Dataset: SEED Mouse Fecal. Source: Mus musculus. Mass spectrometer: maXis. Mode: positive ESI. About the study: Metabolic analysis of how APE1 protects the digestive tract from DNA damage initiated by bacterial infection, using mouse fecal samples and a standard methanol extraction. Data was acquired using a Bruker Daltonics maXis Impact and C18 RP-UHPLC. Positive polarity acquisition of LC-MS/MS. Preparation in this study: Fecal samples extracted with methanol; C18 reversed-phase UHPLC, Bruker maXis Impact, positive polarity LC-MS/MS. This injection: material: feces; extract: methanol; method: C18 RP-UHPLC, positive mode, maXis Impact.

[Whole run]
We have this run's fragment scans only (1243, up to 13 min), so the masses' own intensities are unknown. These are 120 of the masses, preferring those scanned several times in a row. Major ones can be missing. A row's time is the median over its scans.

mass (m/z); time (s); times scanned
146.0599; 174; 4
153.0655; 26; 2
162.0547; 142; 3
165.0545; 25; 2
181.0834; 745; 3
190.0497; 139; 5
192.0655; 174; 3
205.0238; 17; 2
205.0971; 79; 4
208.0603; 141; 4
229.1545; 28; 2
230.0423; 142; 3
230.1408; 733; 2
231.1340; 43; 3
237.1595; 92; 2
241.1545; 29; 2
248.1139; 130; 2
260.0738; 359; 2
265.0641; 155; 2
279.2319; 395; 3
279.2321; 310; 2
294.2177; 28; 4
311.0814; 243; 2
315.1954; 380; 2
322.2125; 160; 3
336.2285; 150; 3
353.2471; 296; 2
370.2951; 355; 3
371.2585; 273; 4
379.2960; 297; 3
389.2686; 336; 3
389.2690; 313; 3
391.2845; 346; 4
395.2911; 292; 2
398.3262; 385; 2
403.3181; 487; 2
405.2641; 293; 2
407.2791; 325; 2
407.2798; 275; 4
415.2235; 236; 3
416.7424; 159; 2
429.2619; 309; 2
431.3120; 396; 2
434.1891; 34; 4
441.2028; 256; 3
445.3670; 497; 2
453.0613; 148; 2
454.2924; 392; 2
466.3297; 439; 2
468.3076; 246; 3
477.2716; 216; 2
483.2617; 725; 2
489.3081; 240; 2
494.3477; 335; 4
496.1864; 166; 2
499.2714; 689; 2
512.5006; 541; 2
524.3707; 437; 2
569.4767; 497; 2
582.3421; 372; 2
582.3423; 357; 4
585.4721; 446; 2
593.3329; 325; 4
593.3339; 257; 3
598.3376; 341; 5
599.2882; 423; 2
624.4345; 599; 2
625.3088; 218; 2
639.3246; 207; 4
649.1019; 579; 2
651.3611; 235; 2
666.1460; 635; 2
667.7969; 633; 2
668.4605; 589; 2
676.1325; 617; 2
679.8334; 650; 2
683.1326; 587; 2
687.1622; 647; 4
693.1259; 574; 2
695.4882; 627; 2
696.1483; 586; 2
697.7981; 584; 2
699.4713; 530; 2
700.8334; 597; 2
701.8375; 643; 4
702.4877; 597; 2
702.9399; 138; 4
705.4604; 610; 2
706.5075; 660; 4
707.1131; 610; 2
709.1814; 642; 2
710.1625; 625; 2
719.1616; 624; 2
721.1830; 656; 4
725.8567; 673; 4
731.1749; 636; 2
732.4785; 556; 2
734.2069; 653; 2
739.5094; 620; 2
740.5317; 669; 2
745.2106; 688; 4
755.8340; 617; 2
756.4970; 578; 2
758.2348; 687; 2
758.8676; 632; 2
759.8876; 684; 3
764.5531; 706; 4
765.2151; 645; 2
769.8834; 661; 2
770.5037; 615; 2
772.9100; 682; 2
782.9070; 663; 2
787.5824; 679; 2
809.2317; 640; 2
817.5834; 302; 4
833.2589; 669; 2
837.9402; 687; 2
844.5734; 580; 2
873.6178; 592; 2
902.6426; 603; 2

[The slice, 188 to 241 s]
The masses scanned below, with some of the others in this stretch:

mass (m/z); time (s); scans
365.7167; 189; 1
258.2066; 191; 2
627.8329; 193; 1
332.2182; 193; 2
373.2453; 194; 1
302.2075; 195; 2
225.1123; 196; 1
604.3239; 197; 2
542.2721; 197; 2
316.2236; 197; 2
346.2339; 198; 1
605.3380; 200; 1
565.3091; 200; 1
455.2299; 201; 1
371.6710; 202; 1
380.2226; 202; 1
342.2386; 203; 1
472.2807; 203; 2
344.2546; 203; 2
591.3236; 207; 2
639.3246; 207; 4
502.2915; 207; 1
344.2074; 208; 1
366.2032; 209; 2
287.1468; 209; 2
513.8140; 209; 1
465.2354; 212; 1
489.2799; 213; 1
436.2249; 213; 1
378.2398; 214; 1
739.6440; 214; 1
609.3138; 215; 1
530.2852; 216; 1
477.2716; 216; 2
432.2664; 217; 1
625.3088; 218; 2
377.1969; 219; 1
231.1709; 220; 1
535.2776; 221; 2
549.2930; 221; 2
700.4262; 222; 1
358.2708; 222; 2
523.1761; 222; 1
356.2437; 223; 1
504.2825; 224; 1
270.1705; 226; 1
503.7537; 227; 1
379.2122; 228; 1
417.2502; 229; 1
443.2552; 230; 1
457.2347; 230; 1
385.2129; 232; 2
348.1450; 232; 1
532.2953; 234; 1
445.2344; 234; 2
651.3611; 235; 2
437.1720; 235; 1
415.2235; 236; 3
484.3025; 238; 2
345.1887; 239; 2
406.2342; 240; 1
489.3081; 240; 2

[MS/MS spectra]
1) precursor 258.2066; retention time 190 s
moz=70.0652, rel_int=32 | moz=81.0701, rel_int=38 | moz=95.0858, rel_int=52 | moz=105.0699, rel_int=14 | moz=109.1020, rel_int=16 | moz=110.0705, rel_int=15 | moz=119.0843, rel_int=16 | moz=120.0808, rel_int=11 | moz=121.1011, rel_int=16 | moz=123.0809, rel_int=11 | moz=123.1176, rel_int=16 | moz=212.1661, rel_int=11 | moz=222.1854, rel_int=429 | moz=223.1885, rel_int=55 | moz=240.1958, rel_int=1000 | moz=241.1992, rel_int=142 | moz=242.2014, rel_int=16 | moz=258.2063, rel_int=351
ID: Likely formula C14H27NO3 ([M+H]+, ion C14H28NO3+).
Peak assignments: 258.2063 C14H28NO3+ precursor; 240.1958 C14H26NO2+ loss of H2O; 222.1854 C14H24NO+ loss of 2 H2O; 95.0858 C7H11+ loss of C7H17NO3
Possible structures for C14H27NO3 [M+H]+ (probability): CC1NC(CCCCCCCC(=O)O)CCC1O: 21%; none of these: 79%

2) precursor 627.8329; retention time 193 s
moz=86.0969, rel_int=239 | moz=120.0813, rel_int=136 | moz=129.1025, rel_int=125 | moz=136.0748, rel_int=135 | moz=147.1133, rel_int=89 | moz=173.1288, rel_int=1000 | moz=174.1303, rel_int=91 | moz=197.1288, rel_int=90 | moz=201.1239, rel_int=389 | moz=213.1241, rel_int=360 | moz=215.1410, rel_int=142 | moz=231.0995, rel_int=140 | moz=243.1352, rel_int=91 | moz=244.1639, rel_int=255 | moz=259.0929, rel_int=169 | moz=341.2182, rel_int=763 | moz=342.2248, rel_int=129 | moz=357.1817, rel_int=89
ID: Low-mass fragments fit 129.1025 C6H13N2O+, 120.0813 C8H10N+, 86.0969 C5H12N+. Commonly read as 86.0969 (leucine or isoleucine immonium), though other structures fit. No confident formula. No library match.

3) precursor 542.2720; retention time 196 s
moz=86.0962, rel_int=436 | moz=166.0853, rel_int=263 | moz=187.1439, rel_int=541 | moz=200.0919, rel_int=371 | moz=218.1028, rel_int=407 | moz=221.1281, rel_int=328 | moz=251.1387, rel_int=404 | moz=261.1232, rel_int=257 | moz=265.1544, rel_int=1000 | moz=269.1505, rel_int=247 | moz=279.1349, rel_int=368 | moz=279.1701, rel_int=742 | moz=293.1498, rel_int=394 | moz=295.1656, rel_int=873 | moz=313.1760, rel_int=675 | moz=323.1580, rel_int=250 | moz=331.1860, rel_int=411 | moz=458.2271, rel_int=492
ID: Likely formula C25H39N3O10 ([M+H]+, ion C25H40N3O10+). Class: Carboxylic acids and derivatives.
Peak assignments: 458.2271 C24H32N3O6+; 331.1860 C15H27N2O6+; 313.1760 C15H25N2O5+; 295.1656 C15H23N2O4+; 293.1498 C15H21N2O4+; 279.1701 C15H23N2O3+; 279.1349 C17H17N3O+•; 269.1505 C16H19N3O+•; 265.1544 C14H21N2O3+; 261.1232 C14H17N2O3+; 251.1387 C13H19N2O3+; 221.1281 C12H17N2O2+; 218.1028 C9H16NO5+; 200.0919 C9H14NO4+; 187.1439 C9H19N2O2+; 166.0853 C9H12NO2+; 86.0962 C5H12N+
Possible structures for C25H39N3O10 [M+H]+ (probability): CC(C)CC(NC(=O)C(NCC(=O)C(O)C(O)C(O)CO)C(C)O)C(=O)NC(Cc1ccccc1)C(=O)O (in silico): 18%; CCC(C)C(NC(=O)C(NCC(=O)C(O)C(O)C(O)CO)C(C)O)C(=O)NC(Cc1ccccc1)C(=O)O (in silico): 3%; none of these: 79%

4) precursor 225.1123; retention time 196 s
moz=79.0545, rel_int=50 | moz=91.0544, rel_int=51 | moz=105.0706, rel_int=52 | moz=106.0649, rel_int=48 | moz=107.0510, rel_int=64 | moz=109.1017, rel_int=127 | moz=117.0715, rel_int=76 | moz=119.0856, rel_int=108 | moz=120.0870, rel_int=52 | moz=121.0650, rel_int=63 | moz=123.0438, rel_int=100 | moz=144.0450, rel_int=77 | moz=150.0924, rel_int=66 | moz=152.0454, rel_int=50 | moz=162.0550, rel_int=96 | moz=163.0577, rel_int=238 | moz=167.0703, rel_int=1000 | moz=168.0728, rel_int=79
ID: Likely formula C12H16O4 ([M+H]+, ion C12H17O4+).
Peak assignments: 167.0703 C9H11O3+ loss of C3H6O; 123.0438 C7H7O2+ loss of C5H10O2; 121.0650 C8H9O+ loss of C4H8O3; 119.0856 C9H11+ loss of C3H6O4; 109.1017 C8H13+ loss of C4H4O4; 105.0706 C8H9+ loss of C4H8O4; 91.0544 C7H7+ loss of C5H10O4; 79.0545 C6H7+ loss of C6H10O4
Possible structures for C12H16O4 [M+H]+ (probability): syringylacetone, COc1cc(CCC(C)=O)cc(OC)c1O: 19%; none of these: 81%

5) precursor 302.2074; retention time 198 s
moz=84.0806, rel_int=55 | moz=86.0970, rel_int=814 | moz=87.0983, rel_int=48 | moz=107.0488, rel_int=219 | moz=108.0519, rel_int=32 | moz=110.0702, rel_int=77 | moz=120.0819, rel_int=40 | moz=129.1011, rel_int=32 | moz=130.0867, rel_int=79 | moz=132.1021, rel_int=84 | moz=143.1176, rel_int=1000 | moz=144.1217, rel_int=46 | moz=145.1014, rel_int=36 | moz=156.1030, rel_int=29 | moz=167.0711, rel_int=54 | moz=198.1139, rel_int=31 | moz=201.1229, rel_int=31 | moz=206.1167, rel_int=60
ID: Likely formula C14H27N3O4 ([M+H]+, ion C14H28N3O4+).
Peak assignments: 206.1167 C12H16NO2+; 143.1176 C7H15N2O+ loss of C7H13NO3; 132.1021 C6H14NO2+ loss of C8H14N2O2; 130.0867 C6H12NO2+ loss of C8H16N2O2; 110.0702 C5H8N3+ loss of C9H20O4; 107.0488 C7H7O+; 86.0970 C5H12N+; 84.0806 C5H10N+

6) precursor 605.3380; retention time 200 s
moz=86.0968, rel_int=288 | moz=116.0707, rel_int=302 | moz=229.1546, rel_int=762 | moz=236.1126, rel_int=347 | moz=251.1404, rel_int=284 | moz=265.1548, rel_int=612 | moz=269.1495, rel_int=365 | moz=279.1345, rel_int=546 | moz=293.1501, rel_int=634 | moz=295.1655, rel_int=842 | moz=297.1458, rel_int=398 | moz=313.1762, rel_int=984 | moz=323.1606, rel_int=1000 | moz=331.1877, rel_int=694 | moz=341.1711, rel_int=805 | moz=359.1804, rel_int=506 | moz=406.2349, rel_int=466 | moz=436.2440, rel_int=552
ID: Likely formula C27H48N4O11 ([M+H]+, ion C27H49N4O11+). Class: Carboxylic acids and derivatives.
Peak assignments: 436.2440 C24H36O7+•; 406.2349 C23H34O6+•; 359.1804 C16H27N2O7+; 341.1711 C16H25N2O6+; 331.1877 C18H25N3O3+•; 323.1606 C16H23N2O5+; 313.1762 C15H25N2O5+; 297.1458 C17H19N3O2+•; 295.1655 C15H23N2O4+; 293.1501 C15H21N2O4+; 279.1345 C14H19N2O4+; 269.1495 C13H21N2O4+; 265.1548 C14H21N2O3+; 251.1404 C16H17N3+•; 236.1126 C9H18NO6+; 229.1546 C11H21N2O3+; 116.0707 C5H10NO2+; 86.0968 C5H12N+

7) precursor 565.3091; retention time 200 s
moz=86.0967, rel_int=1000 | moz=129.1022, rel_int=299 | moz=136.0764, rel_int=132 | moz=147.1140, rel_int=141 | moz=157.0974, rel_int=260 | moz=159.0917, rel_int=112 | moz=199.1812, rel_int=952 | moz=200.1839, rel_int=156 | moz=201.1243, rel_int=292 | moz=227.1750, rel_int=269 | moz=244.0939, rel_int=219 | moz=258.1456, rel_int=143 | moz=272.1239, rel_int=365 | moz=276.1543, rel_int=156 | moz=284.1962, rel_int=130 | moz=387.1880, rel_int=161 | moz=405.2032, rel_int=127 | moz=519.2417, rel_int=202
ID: Low-mass fragments fit 159.0917 C10H11N2+, 129.1022 C6H13N2O+, 86.0967 C5H12N+. Commonly read as 86.0967 (leucine or isoleucine immonium), though other structures fit. No confident formula. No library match.

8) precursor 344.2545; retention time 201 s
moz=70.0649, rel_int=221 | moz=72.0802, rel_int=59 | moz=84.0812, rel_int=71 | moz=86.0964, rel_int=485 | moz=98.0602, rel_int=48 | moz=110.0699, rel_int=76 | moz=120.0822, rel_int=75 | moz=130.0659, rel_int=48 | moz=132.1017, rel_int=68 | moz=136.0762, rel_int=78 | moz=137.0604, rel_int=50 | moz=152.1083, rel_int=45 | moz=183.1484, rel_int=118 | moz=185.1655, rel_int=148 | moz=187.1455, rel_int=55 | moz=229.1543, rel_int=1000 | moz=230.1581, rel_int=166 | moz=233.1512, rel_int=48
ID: Likely formula C17H33N3O4 ([M+H]+, ion C17H34N3O4+).
Peak assignments: 229.1543 C11H21N2O3+ loss of C6H13NO; 185.1655 C10H21N2O+ loss of C7H13NO3; 183.1484 C10H19N2O+ loss of C7H15NO3; 137.0604 C8H9O2+; 136.0762 C8H10NO+; 132.1017 C6H14NO2+; 130.0659 C9H8N+; 98.0602 C5H8NO+; 86.0964 C5H12N+; 84.0812 C5H10N+; 72.0802 C4H10N+; 70.0649 C4H8N+

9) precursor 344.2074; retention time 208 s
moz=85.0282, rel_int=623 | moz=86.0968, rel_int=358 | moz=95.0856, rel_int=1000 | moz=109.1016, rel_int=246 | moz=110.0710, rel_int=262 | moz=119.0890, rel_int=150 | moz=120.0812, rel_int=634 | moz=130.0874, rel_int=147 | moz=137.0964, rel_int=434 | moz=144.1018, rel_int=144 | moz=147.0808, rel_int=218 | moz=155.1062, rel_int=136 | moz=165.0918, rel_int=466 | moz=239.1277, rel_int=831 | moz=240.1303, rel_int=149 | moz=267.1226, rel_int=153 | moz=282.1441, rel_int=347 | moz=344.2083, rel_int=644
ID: acylcarnitine; CAR 10:2;O2; C17H29NO6; [M+H]+. The places of the oxygens and of any double bond are not determined.
Peak assignments: 344.2083 C17H30NO6+ precursor; 267.1226 C14H19O5+; 239.1277 C13H19O4+ loss of C4H11NO2; 155.1062 C9H15O2+ loss of C8H15NO4; 147.0808 C10H11O+; 144.1018 C7H14NO2+; 137.0964 C9H13O+; 120.0812 C8H10N+; 109.1016 C8H13+; 95.0856 C7H11+; 86.0968 C5H12N+; 85.0282 C4H5O2+

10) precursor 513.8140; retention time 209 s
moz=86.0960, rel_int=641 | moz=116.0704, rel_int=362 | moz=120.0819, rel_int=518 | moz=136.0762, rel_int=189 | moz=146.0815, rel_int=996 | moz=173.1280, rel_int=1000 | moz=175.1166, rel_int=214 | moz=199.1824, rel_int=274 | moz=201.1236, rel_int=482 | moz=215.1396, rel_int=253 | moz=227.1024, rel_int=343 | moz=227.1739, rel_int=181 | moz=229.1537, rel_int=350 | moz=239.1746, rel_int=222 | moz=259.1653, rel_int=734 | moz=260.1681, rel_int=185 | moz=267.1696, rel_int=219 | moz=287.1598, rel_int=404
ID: Low-mass fragments fit 146.0815 C6H12NO3+, 136.0762 C8H10NO+, 116.0704 C5H10NO2+, 86.0960 C5H12N+. Commonly read as 136.0762 (tyrosine immonium), 86.0960 (leucine or isoleucine immonium), though other structures fit. No confident formula. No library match.

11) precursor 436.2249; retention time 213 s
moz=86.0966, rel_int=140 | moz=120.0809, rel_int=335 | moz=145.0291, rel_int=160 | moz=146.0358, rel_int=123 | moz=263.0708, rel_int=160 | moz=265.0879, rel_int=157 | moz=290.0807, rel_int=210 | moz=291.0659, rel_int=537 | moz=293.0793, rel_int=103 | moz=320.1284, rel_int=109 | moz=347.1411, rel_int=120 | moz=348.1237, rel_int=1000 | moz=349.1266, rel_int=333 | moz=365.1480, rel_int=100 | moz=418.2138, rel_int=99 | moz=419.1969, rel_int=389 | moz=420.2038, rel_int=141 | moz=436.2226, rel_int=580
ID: Likely formula C25H29N3O4 ([M+H]+, ion C25H30N3O4+).
Peak assignments: 436.2226 C25H30N3O4+ precursor; 420.2038 C25H28N2O4+•; 419.1969 C25H27N2O4+ loss of NH3; 418.2138 C25H28N3O3+ loss of H2O; 365.1480 C21H21N2O4+ loss of C4H9N; 348.1237 C21H18NO4+ loss of C4H12N2; 320.1284 C20H18NO3+ loss of C5H12N2O; 293.0793 C18H13O4+ loss of C7H17N3; 291.0659 C18H11O4+ loss of C7H19N3; 290.0807 C18H12NO3+ loss of C7H18N2O; 263.0708 C17H11O3+ loss of C8H19N3O; 146.0358 C9H6O2+•; 145.0291 C9H5O2+; 120.0809 C8H10N+; 86.0966 C5H12N+
Possible structures for C25H29N3O4 [M+H]+ (probability): Cadabicine, O=C1C=Cc2ccc(O)c(c2)Oc2ccc(cc2)C=CC(=O)NCCCNCCCCN1: 28%; O=C1C=Cc2ccc(cc2)Oc2cc(ccc2O)C=CC(=O)NCCCNCCCCN1 (in silico): 8%; none of these: 64%

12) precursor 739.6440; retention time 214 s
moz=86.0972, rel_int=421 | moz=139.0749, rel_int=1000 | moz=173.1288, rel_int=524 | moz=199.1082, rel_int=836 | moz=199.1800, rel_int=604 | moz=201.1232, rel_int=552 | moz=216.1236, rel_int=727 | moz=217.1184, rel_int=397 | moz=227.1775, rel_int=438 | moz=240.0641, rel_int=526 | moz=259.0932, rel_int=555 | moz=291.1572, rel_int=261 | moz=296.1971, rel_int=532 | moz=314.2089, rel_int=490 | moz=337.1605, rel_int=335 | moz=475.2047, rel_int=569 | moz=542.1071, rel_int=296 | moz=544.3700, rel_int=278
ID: No confident formula. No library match.

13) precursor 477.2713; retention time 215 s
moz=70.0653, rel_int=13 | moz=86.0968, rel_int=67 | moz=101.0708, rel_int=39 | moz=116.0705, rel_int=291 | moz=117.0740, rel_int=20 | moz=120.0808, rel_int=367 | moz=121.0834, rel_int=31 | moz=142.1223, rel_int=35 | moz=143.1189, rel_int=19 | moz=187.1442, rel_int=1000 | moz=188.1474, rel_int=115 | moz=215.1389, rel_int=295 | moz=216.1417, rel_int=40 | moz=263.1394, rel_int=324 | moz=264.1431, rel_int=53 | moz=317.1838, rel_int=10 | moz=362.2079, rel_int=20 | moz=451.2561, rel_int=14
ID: Likely formula C24H36N4O6 ([M+H]+, ion C24H37N4O6+). Class: Polypeptides.
Peak assignments: 263.1394 C14H19N2O3+; 215.1389 C10H19N2O3+; 187.1442 C9H19N2O2+; 120.0808 C8H10N+; 116.0705 C5H10NO2+; 86.0968 C5H12N+
Possible structures for C24H36N4O6 [M+H]+ (probability): CCC(C)C(NC(=O)C(N)C(C)O)C(=O)NC(Cc1ccccc1)C(=O)N1CCCC1C(=O)O (in silico): 13%; CC(C)CC(NC(=O)C(N)C(C)O)C(=O)NC(Cc1ccccc1)C(=O)N1CCCC1C(=O)O (in silico): 8%; none of these: 79%

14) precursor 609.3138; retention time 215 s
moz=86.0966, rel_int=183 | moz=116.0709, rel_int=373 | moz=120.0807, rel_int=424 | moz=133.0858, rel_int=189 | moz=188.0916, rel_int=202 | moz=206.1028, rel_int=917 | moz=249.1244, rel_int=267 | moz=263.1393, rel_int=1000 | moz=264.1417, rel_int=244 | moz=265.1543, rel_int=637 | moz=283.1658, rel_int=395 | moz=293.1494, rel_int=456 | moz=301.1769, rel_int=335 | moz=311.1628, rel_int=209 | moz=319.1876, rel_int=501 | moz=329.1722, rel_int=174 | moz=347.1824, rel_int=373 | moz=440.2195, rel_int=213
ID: Likely formula C29H44N4O10 ([M+H]+, ion C29H45N4O10+). Class: Carboxylic acids and derivatives.
Peak assignments: 440.2195 C26H32O6+•; 347.1824 C18H25N3O4+•; 329.1722 C18H23N3O3+•; 319.1876 C17H25N3O3+•; 311.1628 C20H23O3+; 301.1769 C17H23N3O2+•; 293.1494 C15H21N2O4+; 283.1658 C14H23N2O4+; 265.1543 C14H21N2O3+; 263.1393 C14H19N2O3+; 206.1028 C8H16NO5+; 188.0916 C8H14NO4+; 133.0858 C6H13O3+; 120.0807 C8H10N+; 116.0709 C5H10NO2+; 86.0966 C5H12N+

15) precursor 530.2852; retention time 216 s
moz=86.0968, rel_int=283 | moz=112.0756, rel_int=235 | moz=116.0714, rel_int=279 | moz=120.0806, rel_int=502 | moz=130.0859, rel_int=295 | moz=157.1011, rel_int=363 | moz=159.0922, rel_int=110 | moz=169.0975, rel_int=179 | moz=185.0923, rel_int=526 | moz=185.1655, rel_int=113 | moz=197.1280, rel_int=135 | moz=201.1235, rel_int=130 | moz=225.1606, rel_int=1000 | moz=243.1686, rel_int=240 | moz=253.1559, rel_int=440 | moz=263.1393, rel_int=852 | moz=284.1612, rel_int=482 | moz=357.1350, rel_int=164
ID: Low-mass fragments fit 157.1011 C12H13+, 130.0859 C6H12NO2+, 120.0806 C8H10N+, 112.0756 C6H10NO+, 86.0968 C5H12N+. Commonly read as 120.0806 (phenylalanine immonium), 86.0968 (leucine or isoleucine immonium), though other structures fit. No confident formula. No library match.

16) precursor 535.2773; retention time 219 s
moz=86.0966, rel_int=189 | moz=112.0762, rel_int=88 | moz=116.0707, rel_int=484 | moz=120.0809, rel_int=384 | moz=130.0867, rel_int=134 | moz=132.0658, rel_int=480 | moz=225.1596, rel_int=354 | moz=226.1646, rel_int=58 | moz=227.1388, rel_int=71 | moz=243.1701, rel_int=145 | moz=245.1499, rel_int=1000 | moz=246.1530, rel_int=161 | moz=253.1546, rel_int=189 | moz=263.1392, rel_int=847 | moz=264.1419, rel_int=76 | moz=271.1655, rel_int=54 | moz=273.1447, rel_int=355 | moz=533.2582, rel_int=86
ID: Likely formula C26H38N4O8 ([M+H]+, ion C26H39N4O8+). Class: Polypeptides.
Peak assignments: 273.1447 C12H21N2O5+; 271.1655 C13H23N2O4+; 263.1392 C14H19N2O3+; 253.1546 C13H21N2O3+; 245.1499 C11H21N2O4+; 243.1701 C12H23N2O3+; 227.1388 C11H19N2O3+; 225.1596 C12H21N2O2+; 132.0658 C5H10NO3+; 130.0867 C6H12NO2+; 120.0809 C8H10N+; 116.0707 C5H10NO2+; 112.0762 C6H10NO+; 86.0966 C5H12N+

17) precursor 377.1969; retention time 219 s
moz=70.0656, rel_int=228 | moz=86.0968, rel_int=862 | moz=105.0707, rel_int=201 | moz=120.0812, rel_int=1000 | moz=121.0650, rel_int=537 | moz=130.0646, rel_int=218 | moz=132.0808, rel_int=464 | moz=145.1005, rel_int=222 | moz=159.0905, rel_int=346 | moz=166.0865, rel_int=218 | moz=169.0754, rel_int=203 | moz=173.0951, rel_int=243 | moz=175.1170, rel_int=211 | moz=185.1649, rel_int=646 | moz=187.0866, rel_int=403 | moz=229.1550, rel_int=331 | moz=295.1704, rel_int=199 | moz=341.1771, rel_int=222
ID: Low-mass fragments fit 166.0865 C9H12NO2+, 145.1005 C11H13+, 132.0808 C9H10N+, 130.0646 C9H8N+, 121.0650 C8H9O+, 120.0812 C8H10N+, 86.0968 C5H12N+, 70.0656 C4H8N+. Commonly read as 130.0646 (indole methylene), 120.0812 (phenylalanine immonium), 86.0968 (leucine or isoleucine immonium), though other structures fit. No confident formula. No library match.

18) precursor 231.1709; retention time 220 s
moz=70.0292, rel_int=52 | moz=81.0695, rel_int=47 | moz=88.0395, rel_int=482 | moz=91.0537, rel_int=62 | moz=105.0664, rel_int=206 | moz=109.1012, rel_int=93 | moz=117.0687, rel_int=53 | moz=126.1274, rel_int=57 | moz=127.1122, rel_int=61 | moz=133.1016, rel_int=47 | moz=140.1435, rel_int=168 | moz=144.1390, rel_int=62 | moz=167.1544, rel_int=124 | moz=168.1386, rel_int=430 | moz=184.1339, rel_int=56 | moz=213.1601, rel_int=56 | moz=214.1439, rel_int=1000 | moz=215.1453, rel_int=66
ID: The ion is C11H23N2O3+. Class: Carboxylic acids and derivatives.
Peak assignments: 214.1439 C11H20NO3+ loss of NH3; 213.1601 C11H21N2O2+ loss of H2O; 168.1386 C10H18NO+ loss of CH5NO2; 167.1544 C10H19N2+ loss of CH2O2 + H2O; 144.1390 C8H18NO+ loss of C3H5NO2; 140.1435 C9H18N+ loss of C2H5NO3; 133.1016 C10H13+; 127.1122 C8H15O+ loss of C3H8N2O2; 126.1274 C8H16N+ loss of C3H7NO3; 117.0687 C9H9+; 109.1012 C8H13+ loss of C3H10N2O3; 105.0664 C3H9N2O2+ loss of C8H14O; 91.0537 C7H7+; 88.0395 C3H6NO2+ loss of C8H17NO; 81.0695 C6H9+ loss of C5H14N2O3; 70.0292 C3H4NO+ loss of C8H19NO2

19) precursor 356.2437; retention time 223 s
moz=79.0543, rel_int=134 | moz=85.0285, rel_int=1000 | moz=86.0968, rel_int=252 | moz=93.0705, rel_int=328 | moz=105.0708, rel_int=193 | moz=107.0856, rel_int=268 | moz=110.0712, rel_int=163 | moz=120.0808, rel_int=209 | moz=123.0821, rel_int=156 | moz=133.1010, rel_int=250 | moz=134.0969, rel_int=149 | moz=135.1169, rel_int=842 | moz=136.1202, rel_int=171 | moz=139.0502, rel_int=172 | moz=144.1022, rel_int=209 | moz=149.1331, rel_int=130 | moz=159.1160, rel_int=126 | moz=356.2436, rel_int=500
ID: Level 3: CAR 12:2;O | C19H33NO5 | [M+H]+.
Peak assignments: 356.2436 C19H34NO5+ precursor; 159.1160 C12H15+; 149.1331 C11H17+; 144.1022 C7H14NO2+; 135.1169 C10H15+; 134.0969 C9H12N+; 133.1010 C10H13+; 120.0808 C8H10N+; 107.0856 C8H11+; 93.0705 C7H9+; 86.0968 C5H12N+; 85.0285 C4H5O2+; 79.0543 C6H7+

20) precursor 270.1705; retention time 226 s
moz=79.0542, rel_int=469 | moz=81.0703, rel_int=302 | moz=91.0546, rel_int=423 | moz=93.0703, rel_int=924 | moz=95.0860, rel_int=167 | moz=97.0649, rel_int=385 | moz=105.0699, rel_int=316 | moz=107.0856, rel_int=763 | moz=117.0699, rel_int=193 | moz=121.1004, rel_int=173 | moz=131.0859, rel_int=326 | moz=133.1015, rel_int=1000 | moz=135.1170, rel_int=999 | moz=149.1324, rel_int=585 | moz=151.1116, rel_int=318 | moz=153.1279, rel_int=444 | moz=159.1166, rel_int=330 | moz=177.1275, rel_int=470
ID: The ion is C14H24NO4+. Class: Carboxylic acids and derivatives.
Peak assignments: 177.1275 C12H17O+ loss of C2H7NO3; 159.1166 C12H15+; 153.1279 C10H17O+ loss of C4H7NO3; 151.1116 C10H15O+ loss of C4H9NO3; 149.1324 C11H17+ loss of C3H7NO4; 135.1170 C10H15+ loss of C4H9NO4; 133.1015 C10H13+ loss of C4H11NO4; 131.0859 C10H11+; 121.1004 C9H13+ loss of C5H11NO4; 117.0699 C9H9+; 107.0856 C8H11+ loss of C6H13NO4; 105.0699 C8H9+ loss of C6H15NO4; 97.0649 C6H9O+ loss of C8H15NO3; 95.0860 C7H11+ loss of C7H13NO4; 93.0703 C7H9+ loss of C7H15NO4; 91.0546 C7H7+ loss of C7H17NO4; 81.0703 C6H9+ loss of C8H15NO4; 79.0542 C6H7+ loss of C8H17NO4

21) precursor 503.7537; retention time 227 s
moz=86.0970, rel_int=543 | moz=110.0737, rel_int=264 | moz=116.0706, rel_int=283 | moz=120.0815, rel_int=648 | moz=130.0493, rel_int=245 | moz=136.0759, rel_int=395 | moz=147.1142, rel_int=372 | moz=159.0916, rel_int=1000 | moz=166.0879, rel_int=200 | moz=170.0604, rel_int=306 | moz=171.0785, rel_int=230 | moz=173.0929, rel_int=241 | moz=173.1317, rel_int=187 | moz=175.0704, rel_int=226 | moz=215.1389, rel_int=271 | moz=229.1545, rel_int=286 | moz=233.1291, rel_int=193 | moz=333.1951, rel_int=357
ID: Low-mass fragments fit 173.1317 C13H17+, 159.0916 C10H11N2+, 136.0759 C8H10NO+, 130.0493 C5H8NO3+, 116.0706 C5H10NO2+, 86.0970 C5H12N+. Commonly read as 159.0916 (tryptophan immonium), 136.0759 (tyrosine immonium), 86.0970 (leucine or isoleucine immonium), though other structures fit. No confident formula. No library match.

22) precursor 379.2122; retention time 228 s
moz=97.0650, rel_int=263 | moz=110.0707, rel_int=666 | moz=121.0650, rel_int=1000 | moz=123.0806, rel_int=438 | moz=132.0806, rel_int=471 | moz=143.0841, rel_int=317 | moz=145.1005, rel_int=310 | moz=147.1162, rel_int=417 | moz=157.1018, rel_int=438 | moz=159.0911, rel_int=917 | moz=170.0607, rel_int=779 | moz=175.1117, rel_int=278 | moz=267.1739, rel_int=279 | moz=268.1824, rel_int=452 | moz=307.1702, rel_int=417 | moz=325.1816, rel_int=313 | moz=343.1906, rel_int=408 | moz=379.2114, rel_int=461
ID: Precursor loses 2 H2O to 343.1906. Low-mass fragments fit 159.0911 C10H11N2+, 147.1162 C11H15+, 145.1005 C11H13+, 132.0806 C9H10N+, 123.0806 C8H11O+, 121.0650 C8H9O+, 110.0707 C5H8N3+, 97.0650 C6H9O+. Commonly read as 159.0911 (tryptophan immonium), 110.0707 (histidine immonium), though other structures fit. No confident formula. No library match.

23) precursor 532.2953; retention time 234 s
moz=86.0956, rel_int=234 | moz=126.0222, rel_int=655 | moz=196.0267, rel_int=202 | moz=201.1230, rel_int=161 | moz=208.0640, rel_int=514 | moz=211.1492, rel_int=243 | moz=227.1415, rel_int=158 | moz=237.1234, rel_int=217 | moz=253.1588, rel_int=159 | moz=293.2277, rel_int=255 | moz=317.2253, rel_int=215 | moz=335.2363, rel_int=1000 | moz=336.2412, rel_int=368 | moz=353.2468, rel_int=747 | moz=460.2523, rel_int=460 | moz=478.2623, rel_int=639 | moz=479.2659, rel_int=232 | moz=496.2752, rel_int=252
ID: Likely formula C26H45NO8S ([M+H]+, ion C26H46NO8S+). Class: Steroids and steroid derivatives.
Peak assignments: 478.2623 C26H40NO5S+ loss of 3 H2O; 460.2523 C26H38NO4S+; 353.2468 C24H33O2+; 335.2363 C24H31O+; 317.2253 C24H29+; 253.1588 C18H21O+; 208.0640 C7H14NO4S+; 196.0267 C5H10NO5S+; 126.0222 C2H8NO3S+; 86.0956 C5H12N+
Possible structures for C26H45NO8S [M+H]+ (probability): CC(CCC(=O)NCCS(=O)(=O)O)C1CCC2(O)C3C(O)CC4CC(O)CC(O)C4(C)C3CCC12C: 4%; CC(CCC(=O)NCCS(=O)(=O)O)C1CCC2C3C(O)C(O)C4CC(O)CCC4(C)C3CC(O)C12C (in silico): 3%; CC(CCC(=O)NCCS(=O)(=O)O)C1C(O)CC2C3C(O)C(O)C4CC(O)CCC4(C)C3CCC21C (in silico): 3%; none of these: 90%

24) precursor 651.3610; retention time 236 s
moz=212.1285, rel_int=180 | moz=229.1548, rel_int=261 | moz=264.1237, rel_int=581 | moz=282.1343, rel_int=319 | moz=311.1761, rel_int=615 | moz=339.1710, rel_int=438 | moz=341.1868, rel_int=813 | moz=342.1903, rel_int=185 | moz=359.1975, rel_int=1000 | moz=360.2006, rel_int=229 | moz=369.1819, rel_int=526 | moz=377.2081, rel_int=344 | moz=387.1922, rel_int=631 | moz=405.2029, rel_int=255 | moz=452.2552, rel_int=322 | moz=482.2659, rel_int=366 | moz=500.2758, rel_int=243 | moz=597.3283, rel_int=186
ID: Likely formula C32H50N4O10 ([M+H]+, ion C32H51N4O10+). Class: Carboxylic acids and derivatives.
Peak assignments: 597.3283 C32H45N4O7+ loss of 3 H2O; 500.2758 C27H38N3O6+ loss of C5H13NO4; 482.2659 C29H38O6+•; 452.2552 C28H36O5+•; 405.2029 C21H29N2O6+; 387.1922 C21H27N2O5+; 377.2081 C20H29N2O5+; 369.1819 C21H25N2O4+; 359.1975 C20H27N2O4+; 341.1868 C20H25N2O3+; 339.1710 C20H23N2O3+; 311.1761 C19H23N2O2+; 282.1343 C14H20NO5+; 264.1237 C14H18NO4+; 229.1548 C11H21N2O3+; 212.1285 C11H18NO3+
Possible structures for C32H50N4O10 [M+H]+ (probability): CC(C)CC(NC(=O)C(Cc1ccccc1)NCC(=O)C(O)C(O)C(O)CO)C(=O)NC(CC(C)C)C(=O)N1CCCC1C(=O)O (in silico): 18%; none of these: 82%

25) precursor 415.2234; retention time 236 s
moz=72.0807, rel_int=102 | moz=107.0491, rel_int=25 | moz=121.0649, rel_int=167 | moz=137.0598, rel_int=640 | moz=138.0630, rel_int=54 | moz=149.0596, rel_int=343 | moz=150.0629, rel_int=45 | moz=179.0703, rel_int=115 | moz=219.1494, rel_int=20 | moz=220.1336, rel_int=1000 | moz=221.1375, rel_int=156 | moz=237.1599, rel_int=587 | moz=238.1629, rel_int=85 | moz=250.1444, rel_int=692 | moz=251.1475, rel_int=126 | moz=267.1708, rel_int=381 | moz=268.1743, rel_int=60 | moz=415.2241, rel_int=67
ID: Likely formula C23H30N2O5 ([M+H]+, ion C23H31N2O5+).
Peak assignments: 415.2241 C23H31N2O5+ precursor; 267.1708 C14H23N2O3+ loss of C9H8O2; 250.1444 C14H20NO3+ loss of C9H11NO2; 237.1599 C13H21N2O2+ loss of C10H10O3; 220.1336 C13H18NO2+ loss of C10H13NO3; 179.0703 C10H11O3+; 149.0596 C9H9O2+; 137.0598 C8H9O2+; 121.0649 C8H9O+; 72.0807 C4H10N+
Possible structures for C23H30N2O5 [M+H]+ (probability): COc1cc(CCC(=O)NCCCCNC(=O)CCc2ccc(O)cc2)ccc1O (in silico): 20%; none of these: 80%

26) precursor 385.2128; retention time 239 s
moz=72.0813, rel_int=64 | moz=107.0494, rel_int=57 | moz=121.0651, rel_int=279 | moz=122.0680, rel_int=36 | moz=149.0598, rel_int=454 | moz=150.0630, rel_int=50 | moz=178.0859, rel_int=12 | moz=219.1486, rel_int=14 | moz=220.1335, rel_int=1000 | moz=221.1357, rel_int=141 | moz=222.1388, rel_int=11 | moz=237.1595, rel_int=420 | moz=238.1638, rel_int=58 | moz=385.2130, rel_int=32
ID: The ion is C22H29N2O4+.
Peak assignments: 385.2130 C22H29N2O4+ precursor; 237.1595 C13H21N2O2+ loss of C9H8O2; 220.1335 C13H18NO2+ loss of C9H11NO2; 149.0598 C9H9O2+; 121.0651 C8H9O+; 107.0494 C7H7O+; 72.0813 C4H10N+

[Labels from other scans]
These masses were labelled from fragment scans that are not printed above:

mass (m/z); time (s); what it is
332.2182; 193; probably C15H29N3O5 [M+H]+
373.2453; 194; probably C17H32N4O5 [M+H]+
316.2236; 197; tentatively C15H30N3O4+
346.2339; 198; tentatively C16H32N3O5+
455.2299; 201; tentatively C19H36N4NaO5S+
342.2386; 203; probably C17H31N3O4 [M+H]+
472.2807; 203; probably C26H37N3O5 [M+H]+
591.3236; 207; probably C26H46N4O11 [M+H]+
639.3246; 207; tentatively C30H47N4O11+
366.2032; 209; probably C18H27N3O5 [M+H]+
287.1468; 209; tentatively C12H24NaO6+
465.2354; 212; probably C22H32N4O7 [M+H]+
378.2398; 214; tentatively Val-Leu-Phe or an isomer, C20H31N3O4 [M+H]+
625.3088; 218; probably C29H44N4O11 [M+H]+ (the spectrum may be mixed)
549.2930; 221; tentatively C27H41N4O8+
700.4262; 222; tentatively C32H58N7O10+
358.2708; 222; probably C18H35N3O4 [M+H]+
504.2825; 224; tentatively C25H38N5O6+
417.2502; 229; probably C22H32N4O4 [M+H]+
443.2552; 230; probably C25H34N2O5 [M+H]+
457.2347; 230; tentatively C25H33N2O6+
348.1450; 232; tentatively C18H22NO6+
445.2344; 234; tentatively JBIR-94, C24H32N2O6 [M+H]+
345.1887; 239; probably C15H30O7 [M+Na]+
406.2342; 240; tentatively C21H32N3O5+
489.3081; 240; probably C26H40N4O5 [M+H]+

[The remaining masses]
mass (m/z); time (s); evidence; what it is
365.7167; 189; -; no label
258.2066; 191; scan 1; probably C14H27NO3 [M+H]+
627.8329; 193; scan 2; no label
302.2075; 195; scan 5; probably C14H27N3O4 [M+H]+
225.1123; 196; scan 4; probably C12H16O4 [M+H]+
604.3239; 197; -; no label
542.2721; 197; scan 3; probably C25H39N3O10 [M+H]+
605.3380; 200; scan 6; probably C27H48N4O11 [M+H]+
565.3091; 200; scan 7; no label
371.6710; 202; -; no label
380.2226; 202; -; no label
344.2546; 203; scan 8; probably C17H33N3O4 [M+H]+
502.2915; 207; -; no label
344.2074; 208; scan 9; CAR 10:2;O2, C17H29NO6 [M+H]+
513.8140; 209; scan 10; no label
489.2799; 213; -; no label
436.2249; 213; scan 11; probably C25H29N3O4 [M+H]+
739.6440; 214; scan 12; no label
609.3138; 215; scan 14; probably C29H44N4O10 [M+H]+
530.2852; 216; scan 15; no label
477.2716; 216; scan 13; probably C24H36N4O6 [M+H]+
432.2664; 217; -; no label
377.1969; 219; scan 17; no label
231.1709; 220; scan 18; C11H23N2O3+
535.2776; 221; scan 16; probably C26H38N4O8 [M+H]+
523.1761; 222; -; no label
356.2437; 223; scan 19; CAR 12:2;O, C19H33NO5 [M+H]+
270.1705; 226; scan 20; C14H24NO4+
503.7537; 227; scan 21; no label
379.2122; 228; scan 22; no label
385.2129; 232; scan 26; C22H29N2O4+
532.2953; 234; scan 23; probably C26H45NO8S [M+H]+
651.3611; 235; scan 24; probably C32H50N4O10 [M+H]+
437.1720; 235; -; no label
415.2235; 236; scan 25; probably C23H30N2O5 [M+H]+
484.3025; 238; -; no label